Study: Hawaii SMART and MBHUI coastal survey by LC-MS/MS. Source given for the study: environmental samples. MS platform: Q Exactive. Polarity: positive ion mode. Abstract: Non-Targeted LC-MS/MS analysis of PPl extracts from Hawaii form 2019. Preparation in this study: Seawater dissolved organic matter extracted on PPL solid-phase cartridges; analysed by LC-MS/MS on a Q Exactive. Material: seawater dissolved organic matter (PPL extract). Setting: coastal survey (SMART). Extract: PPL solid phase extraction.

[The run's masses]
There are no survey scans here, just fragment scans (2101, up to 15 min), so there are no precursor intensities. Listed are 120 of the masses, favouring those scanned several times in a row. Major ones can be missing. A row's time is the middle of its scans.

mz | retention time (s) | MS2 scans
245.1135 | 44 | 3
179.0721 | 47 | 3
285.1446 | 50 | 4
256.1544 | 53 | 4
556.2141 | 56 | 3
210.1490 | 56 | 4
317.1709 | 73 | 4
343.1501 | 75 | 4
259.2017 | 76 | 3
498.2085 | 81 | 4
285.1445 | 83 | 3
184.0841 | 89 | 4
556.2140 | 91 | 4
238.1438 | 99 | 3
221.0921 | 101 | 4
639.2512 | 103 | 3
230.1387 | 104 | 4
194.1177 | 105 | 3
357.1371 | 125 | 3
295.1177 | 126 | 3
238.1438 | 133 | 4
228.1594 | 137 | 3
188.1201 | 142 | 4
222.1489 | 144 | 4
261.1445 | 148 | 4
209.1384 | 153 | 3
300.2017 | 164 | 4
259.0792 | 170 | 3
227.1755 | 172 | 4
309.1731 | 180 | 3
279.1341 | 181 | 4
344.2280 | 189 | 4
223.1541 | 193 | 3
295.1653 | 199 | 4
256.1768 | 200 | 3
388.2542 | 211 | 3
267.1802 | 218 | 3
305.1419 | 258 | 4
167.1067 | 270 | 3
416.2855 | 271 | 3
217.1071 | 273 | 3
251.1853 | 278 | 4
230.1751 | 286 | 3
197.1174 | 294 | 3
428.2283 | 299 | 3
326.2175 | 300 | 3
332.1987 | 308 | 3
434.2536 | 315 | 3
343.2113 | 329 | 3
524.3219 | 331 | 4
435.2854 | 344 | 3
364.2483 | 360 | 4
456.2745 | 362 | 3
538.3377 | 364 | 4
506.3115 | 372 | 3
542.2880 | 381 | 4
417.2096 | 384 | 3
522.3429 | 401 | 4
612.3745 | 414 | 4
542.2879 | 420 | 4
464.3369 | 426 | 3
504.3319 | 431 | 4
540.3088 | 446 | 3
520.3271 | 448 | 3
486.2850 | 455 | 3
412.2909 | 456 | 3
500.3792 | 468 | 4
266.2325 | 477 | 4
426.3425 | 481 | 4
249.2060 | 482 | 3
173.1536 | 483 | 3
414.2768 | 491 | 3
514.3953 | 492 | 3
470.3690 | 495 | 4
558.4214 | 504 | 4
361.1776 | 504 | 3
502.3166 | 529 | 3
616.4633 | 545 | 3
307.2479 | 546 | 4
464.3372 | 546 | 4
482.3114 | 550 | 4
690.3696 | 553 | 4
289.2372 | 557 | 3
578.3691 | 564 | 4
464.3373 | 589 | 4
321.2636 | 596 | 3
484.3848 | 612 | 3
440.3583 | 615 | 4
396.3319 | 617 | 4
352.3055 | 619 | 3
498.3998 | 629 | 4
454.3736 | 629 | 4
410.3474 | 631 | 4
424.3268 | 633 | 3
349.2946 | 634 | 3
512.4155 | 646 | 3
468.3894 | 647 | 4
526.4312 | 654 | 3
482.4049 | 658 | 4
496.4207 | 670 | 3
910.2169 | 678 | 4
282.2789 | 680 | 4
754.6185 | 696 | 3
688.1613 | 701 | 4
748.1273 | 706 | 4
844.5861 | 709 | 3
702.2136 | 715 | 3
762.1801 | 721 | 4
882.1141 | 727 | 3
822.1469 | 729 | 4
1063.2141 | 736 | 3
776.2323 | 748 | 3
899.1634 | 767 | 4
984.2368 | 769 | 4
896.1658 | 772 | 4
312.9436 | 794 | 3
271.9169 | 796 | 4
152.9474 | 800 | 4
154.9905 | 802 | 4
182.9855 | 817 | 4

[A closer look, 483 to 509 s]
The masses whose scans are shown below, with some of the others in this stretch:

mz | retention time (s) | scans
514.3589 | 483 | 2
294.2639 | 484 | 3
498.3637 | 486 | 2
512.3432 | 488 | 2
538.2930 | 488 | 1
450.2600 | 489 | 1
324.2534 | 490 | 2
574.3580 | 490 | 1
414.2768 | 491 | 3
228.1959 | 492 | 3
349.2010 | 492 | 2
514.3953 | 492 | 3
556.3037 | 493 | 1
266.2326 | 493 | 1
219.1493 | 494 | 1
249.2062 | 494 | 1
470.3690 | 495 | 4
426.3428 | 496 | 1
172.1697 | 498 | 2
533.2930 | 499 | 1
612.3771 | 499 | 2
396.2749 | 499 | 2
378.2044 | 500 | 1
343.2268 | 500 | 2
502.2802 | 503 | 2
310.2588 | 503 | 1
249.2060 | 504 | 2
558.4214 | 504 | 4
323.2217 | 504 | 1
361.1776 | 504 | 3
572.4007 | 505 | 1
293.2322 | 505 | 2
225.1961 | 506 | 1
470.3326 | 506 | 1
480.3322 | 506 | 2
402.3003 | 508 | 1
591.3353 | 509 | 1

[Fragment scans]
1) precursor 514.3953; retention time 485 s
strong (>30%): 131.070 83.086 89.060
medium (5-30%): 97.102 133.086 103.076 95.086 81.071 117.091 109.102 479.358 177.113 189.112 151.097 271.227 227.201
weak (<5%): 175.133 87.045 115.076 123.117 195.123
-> Ion C25H56NO9+, likely [M+NH4]+ of C25H52O9; structure open.
Peaks: m/z 81.071 C6H9+; m/z 83.086 C6H11+; m/z 87.045 C4H7O2+; m/z 89.060 C4H9O2+; m/z 95.086 C7H11+; m/z 97.102 C7H13+; m/z 103.076 C5H11O2+; m/z 109.102 C8H13+; m/z 115.076 C6H11O2+; m/z 117.091 C6H13O2+; m/z 123.117 C9H15+; m/z 131.070 C6H11O3+; m/z 133.086 C6H13O3+; m/z 151.097 C6H15O4+; m/z 175.133 C9H19O3+; m/z 177.113 C8H17O4+; m/z 189.112 C9H17O4+; m/z 195.123 C8H19O5+; m/z 227.201 C14H27O2+; m/z 271.227 C16H31O3+; m/z 479.358 C25H51O8+

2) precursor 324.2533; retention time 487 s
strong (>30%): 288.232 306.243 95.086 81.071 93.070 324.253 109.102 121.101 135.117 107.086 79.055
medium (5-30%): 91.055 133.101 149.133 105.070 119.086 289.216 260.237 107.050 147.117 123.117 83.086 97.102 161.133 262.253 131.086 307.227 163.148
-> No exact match. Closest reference: rosiptor, C=C1CCC2C(CN)C(C3(C)CCC(O)CC3CO)CCC12C ([M+H]+ 322.2741), shifted by +1.9793 (+O -CH2). Ion C19H34NO3+, neutral C19H33NO3. The formula is firmer than the structure.
Peaks: m/z 79.055 C6H7+; m/z 81.071 C6H9+; m/z 83.086 C6H11+; m/z 91.055 C7H7+; m/z 93.070 C7H9+; m/z 95.086 C7H11+; m/z 97.102 C7H13+; m/z 105.070 C8H9+; m/z 107.050 C7H7O+; m/z 107.086 C8H11+; m/z 109.102 C8H13+; m/z 119.086 C9H11+; m/z 121.101 C9H13+; m/z 123.117 C9H15+; m/z 131.086 C10H11+; m/z 133.101 C10H13+; m/z 135.117 C10H15+; m/z 147.117 C11H15+; m/z 149.133 C11H17+; m/z 161.133 C12H17+; m/z 163.148 C12H19+; m/z 288.232 C19H30NO+; m/z 289.216 C19H29O2+; m/z 306.243 C19H32NO2+; m/z 324.253 precursor

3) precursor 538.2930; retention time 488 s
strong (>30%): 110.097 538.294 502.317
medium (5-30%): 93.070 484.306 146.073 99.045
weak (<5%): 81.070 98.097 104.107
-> Precursor loses HCl to 502.317. Fragments with one fitting formula: 110.097 C7H12N+, 99.045 C5H7O2+, 93.070 C7H9+.

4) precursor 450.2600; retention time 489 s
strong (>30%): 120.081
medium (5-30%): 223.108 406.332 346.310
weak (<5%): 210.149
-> Ranked ion formulas (unconfirmed): C23H36N3O6+, score 0.56. The first would be C23H35N3O6 as [M+H]+. If C23H36N3O6+: fragments: 223.108 C11H15N2O3+, 210.149 C12H20NO2+, 120.081 C8H10N+.

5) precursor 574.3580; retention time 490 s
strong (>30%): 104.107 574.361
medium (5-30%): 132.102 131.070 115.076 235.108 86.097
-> Ranked ion formulas (unconfirmed): C29H52NO10+, score 0.69. If C29H52NO10+: peaks explained: 132.102 C6H14NO2+, 131.070 C6H11O3+, 115.076 C6H11O2+, 104.107 C5H14NO+, 86.097 C5H12N+.

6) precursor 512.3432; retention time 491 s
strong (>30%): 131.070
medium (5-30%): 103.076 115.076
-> Best ion formula, uncertain: C24H50NO10+.
Peaks: m/z 103.076 C5H11O2+; m/z 115.076 C6H11O2+; m/z 131.070 C6H11O3+

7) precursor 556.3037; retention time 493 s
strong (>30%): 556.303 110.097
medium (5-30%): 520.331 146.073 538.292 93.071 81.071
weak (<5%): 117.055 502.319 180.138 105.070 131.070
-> Fragments with one fitting formula: 117.055 C5H9O3+, 110.097 C7H12N+, 93.071 C7H9+, 81.071 C6H9+.

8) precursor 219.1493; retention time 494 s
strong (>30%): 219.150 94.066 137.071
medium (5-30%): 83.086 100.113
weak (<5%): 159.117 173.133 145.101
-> Likely 1-cyclohexyl-3-phenylurea, O=C(Nc1ccccc1)NC1CCCCC1 (C13H18N2O, [M+H]+).
Peaks: m/z 83.086 C6H11+; m/z 94.066 C6H8N+; m/z 100.113 C6H14N+; m/z 137.071 C7H9N2O+; m/z 145.101 C11H13+; m/z 159.117 C12H15+; m/z 219.150 precursor
Structure candidates for C13H18N2O [M+H]+, most likely first: 0.77 1-cyclohexyl-3-phenylurea, O=C(Nc1ccccc1)NC1CCCCC1; 0.23 not listed

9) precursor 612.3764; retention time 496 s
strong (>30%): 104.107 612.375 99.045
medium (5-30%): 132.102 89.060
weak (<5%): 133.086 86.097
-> Ranked ion formulas (unconfirmed): C32H54NO10+, score 0.38; C31H55N3O7P+, score 0.32. Fragments with one fitting formula: 132.102 C6H14NO2+, 104.107 C5H14NO+, 99.045 C5H7O2+, 89.060 C4H9O2+. Possible markers: 104.107 (choline).

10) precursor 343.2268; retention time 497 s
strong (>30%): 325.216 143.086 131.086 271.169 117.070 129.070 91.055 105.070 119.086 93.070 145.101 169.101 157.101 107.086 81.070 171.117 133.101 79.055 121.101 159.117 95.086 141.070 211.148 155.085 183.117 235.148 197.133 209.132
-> Composition C22H31O3+; not identified further.
Peaks: m/z 79.055 C6H7+; m/z 81.070 C6H9+; m/z 91.055 C7H7+; m/z 93.070 C7H9+; m/z 95.086 C7H11+; m/z 105.070 C8H9+; m/z 107.086 C8H11+; m/z 117.070 C9H9+; m/z 119.086 C9H11+; m/z 121.101 C9H13+; m/z 129.070 C10H9+; m/z 131.086 C10H11+; m/z 133.101 C10H13+; m/z 141.070 C11H9+; m/z 143.086 C11H11+; m/z 145.101 C11H13+; m/z 155.085 C12H11+; m/z 157.101 C12H13+; m/z 159.117 C12H15+; m/z 169.101 C13H13+; m/z 171.117 C13H15+; m/z 183.117 C14H15+; m/z 197.133 C15H17+; m/z 209.132 C16H17+; m/z 211.148 C16H19+; m/z 271.169 C18H23O2+; m/z 325.216 C22H29O2+

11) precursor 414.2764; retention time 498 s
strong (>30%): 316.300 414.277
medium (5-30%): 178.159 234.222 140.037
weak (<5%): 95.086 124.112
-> Best ion formula, uncertain: C22H41NO4P+.
Peaks: m/z 95.086 C7H11+; m/z 124.112 C8H14N+; m/z 178.159 C12H20N+; m/z 234.222 C16H28N+; m/z 316.300 C22H38N+; m/z 414.277 precursor

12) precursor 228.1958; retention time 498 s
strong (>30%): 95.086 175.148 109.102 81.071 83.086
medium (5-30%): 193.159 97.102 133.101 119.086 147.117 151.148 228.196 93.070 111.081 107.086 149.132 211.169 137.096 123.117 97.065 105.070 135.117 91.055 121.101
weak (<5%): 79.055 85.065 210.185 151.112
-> Composition C13H26NO2+; not identified further. Likely class: Fatty Acyls.
Peaks: m/z 79.055 C6H7+; m/z 81.071 C6H9+; m/z 83.086 C6H11+; m/z 85.065 C5H9O+; m/z 91.055 C7H7+; m/z 93.070 C7H9+; m/z 95.086 C7H11+; m/z 97.065 C6H9O+; m/z 97.102 C7H13+; m/z 105.070 C8H9+; m/z 107.086 C8H11+; m/z 109.102 C8H13+; m/z 111.081 C7H11O+; m/z 119.086 C9H11+; m/z 121.101 C9H13+; m/z 123.117 C9H15+; m/z 133.101 C10H13+; m/z 135.117 C10H15+; m/z 147.117 C11H15+; m/z 149.132 C11H17+; m/z 151.112 C10H15O+; m/z 151.148 C11H19+; m/z 175.148 C13H19+; m/z 193.159 C13H21O+; m/z 210.185 C13H24NO+; m/z 211.169 C13H23O2+; m/z 228.196 precursor

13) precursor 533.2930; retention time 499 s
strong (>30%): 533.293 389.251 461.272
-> Ion C24H46NaO11+, likely [M+Na]+ of C24H46O11; structure open.
Peaks: m/z 389.251 C18H38NaO7+; m/z 461.272 C21H42NaO9+; m/z 533.293 precursor

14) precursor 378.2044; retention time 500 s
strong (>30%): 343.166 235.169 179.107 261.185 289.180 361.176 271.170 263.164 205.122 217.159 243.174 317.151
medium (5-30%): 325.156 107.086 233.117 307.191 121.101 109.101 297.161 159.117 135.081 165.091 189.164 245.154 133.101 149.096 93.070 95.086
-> Best ion formula, uncertain: C18H33ClNO5+.
Peaks: m/z 93.070 C7H9+; m/z 95.086 C7H11+; m/z 107.086 C8H11+; m/z 109.101 C8H13+; m/z 121.101 C9H13+; m/z 133.101 C10H13+; m/z 135.081 C9H11O+; m/z 149.096 C10H13O+; m/z 159.117 C12H15+; m/z 165.091 C10H13O2+; m/z 179.107 C11H15O2+; m/z 189.164 C14H21+; m/z 205.122 C13H17O2+; m/z 217.159 C15H21O+; m/z 235.169 C15H23O2+; m/z 243.174 C17H23O+; m/z 245.154 C16H21O2+; m/z 261.185 C17H25O2+; m/z 263.164 C16H23O3+; m/z 297.161 C17H26ClO2+

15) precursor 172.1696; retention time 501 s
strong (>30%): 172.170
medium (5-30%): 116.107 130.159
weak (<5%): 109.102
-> Ion C10H22NO+, likely [M+H]+ of C10H21NO; structure open.
Peaks: m/z 109.102 C8H13+; m/z 116.107 C6H14NO+; m/z 130.159 C8H20N+; m/z 172.170 precursor
Structure candidates for C10H21NO [M+H]+, most likely first: 0.17 N,N-Dibutylacetamide, CCCCN(CCCC)C(C)=O; 0.83 not listed

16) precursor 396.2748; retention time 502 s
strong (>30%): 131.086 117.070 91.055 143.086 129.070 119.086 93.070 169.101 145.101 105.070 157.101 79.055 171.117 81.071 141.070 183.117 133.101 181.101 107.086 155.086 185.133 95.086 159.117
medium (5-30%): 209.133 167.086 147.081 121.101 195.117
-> Composition C22H38NO5+; not identified further.
Peaks: m/z 79.055 C6H7+; m/z 81.071 C6H9+; m/z 91.055 C7H7+; m/z 93.070 C7H9+; m/z 95.086 C7H11+; m/z 105.070 C8H9+; m/z 107.086 C8H11+; m/z 117.070 C9H9+; m/z 119.086 C9H11+; m/z 121.101 C9H13+; m/z 129.070 C10H9+; m/z 131.086 C10H11+; m/z 133.101 C10H13+; m/z 141.070 C11H9+; m/z 143.086 C11H11+; m/z 145.101 C11H13+; m/z 147.081 C10H11O+; m/z 155.086 C12H11+; m/z 157.101 C12H13+; m/z 159.117 C12H15+; m/z 167.086 C13H11+; m/z 169.101 C13H13+; m/z 171.117 C13H15+; m/z 181.101 C14H13+; m/z 183.117 C14H15+; m/z 185.133 C14H17+; m/z 195.117 C15H15+; m/z 209.133 C16H17+

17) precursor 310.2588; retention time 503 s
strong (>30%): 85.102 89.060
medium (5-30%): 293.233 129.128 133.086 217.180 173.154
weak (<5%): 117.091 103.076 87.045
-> Best ion formula, uncertain: C15H36NO5+.
Peaks: m/z 85.102 C6H13+; m/z 87.045 C4H7O2+; m/z 89.060 C4H9O2+; m/z 103.076 C5H11O2+; m/z 117.091 C6H13O2+; m/z 129.128 C8H17O+; m/z 133.086 C6H13O3+; m/z 217.180 C12H25O3+; m/z 293.233 C15H33O5+

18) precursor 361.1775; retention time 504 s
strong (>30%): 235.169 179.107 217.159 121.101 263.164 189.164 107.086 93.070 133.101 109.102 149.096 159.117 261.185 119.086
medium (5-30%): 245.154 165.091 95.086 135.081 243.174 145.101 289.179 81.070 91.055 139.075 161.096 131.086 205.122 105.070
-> Composition C19H30KO4+; not identified further. This ion alone may not settle the call.
Peaks: m/z 81.070 C6H9+; m/z 91.055 C7H7+; m/z 93.070 C7H9+; m/z 95.086 C7H11+; m/z 105.070 C8H9+; m/z 107.086 C8H11+; m/z 109.102 C8H13+; m/z 119.086 C9H11+; m/z 121.101 C9H13+; m/z 131.086 C10H11+; m/z 133.101 C10H13+; m/z 135.081 C9H11O+; m/z 139.075 C8H11O2+; m/z 145.101 C11H13+; m/z 149.096 C10H13O+; m/z 159.117 C12H15+; m/z 161.096 C11H13O+; m/z 165.091 C10H13O2+; m/z 179.107 C11H15O2+; m/z 189.164 C14H21+; m/z 205.122 C13H17O2+; m/z 217.159 C15H21O+; m/z 235.169 C15H23O2+; m/z 243.174 C17H23O+; m/z 245.154 C16H21O2+; m/z 261.185 C17H25O2+; m/z 263.164 C16H23O3+

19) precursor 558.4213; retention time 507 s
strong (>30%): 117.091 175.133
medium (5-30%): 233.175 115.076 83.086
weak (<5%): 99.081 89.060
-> [M+NH4]+ of C27H56O10; best candidate, uncertain: PPG (9), CC(O)COC(C)COC(C)COC(C)COC(C)COC(C)COC(C)COC(C)COC(C)CO.
Peaks: m/z 83.086 C6H11+; m/z 89.060 C4H9O2+; m/z 99.081 C6H11O+; m/z 115.076 C6H11O2+; m/z 117.091 C6H13O2+; m/z 175.133 C9H19O3+; m/z 233.175 C12H25O4+
Structure candidates for C27H56O10 [M+NH4]+, most likely first: 0.67 PPG (9), CC(O)COC(C)COC(C)COC(C)COC(C)COC(C)COC(C)COC(C)COC(C)CO; 0.33 not listed

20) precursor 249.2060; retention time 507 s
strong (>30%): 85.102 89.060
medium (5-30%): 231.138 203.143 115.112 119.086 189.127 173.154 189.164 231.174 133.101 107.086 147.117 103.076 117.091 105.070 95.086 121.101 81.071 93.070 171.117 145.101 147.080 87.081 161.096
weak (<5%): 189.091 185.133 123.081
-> Ion C13H29O4+, likely [M+H]+ of C13H28O4; structure open.
Peaks: m/z 81.071 C6H9+; m/z 85.102 C6H13+; m/z 87.081 C5H11O+; m/z 89.060 C4H9O2+; m/z 93.070 C7H9+; m/z 95.086 C7H11+; m/z 103.076 C5H11O2+; m/z 105.070 C8H9+; m/z 107.086 C8H11+; m/z 115.112 C7H15O+; m/z 117.091 C6H13O2+; m/z 119.086 C9H11+; m/z 121.101 C9H13+; m/z 123.081 C8H11O+; m/z 133.101 C10H13+; m/z 147.117 C11H15+; m/z 173.154 C10H21O2+

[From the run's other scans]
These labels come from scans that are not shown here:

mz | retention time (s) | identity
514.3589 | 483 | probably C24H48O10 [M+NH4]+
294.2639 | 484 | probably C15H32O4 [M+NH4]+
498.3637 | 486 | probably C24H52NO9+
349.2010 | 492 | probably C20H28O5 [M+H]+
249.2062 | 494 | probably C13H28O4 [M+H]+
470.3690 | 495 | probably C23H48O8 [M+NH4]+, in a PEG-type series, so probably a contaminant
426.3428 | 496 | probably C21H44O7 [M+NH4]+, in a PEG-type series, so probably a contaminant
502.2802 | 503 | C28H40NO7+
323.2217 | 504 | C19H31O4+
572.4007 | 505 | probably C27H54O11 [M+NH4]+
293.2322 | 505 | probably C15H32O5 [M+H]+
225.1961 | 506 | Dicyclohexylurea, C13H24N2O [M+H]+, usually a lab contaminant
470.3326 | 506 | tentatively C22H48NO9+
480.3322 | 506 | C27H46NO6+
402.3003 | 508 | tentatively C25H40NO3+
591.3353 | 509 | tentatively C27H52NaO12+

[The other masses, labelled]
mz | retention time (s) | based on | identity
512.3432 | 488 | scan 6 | tentatively C24H50NO10+
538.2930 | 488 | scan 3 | unlabelled
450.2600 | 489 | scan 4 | unlabelled
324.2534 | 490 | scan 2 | probably C19H33NO3 [M+H]+
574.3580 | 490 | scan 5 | unlabelled
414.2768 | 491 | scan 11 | tentatively C22H41NO4P+
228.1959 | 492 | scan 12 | C13H26NO2+
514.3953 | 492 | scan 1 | probably C25H52O9 [M+NH4]+, in a PEG-type series, so probably a contaminant
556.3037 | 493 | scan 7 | unlabelled
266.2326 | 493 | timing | probably [M+NH4]+ of the molecule that gives 249.2062 (C13H28O4)
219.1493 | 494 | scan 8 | likely 1-cyclohexyl-3-phenylurea, C13H18N2O [M+H]+
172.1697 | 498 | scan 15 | probably C10H21NO [M+H]+
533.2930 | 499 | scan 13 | probably C24H46O11 [M+Na]+
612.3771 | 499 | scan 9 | unlabelled
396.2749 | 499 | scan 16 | C22H38NO5+
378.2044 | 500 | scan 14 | tentatively C18H33ClNO5+
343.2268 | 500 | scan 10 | C22H31O3+
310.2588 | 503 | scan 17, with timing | probably [M+NH4]+ of the molecule that gives 293.2322 (C15H32O5)
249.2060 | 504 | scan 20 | probably C13H28O4 [M+H]+
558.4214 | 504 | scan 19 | tentatively PPG (9), C27H56O10 [M+NH4]+, usually a lab contaminant
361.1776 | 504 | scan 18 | probably C19H30KO4+

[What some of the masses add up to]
- At 494 s, 2 masses probably come from one molecule, C13H28O4: 249.2062 [M+H]+ and 266.2326 [M+NH4]+.
- At 505 s, 2 masses probably come from one molecule, C15H32O5: 293.2322 [M+H]+ and 310.2588 [M+NH4]+.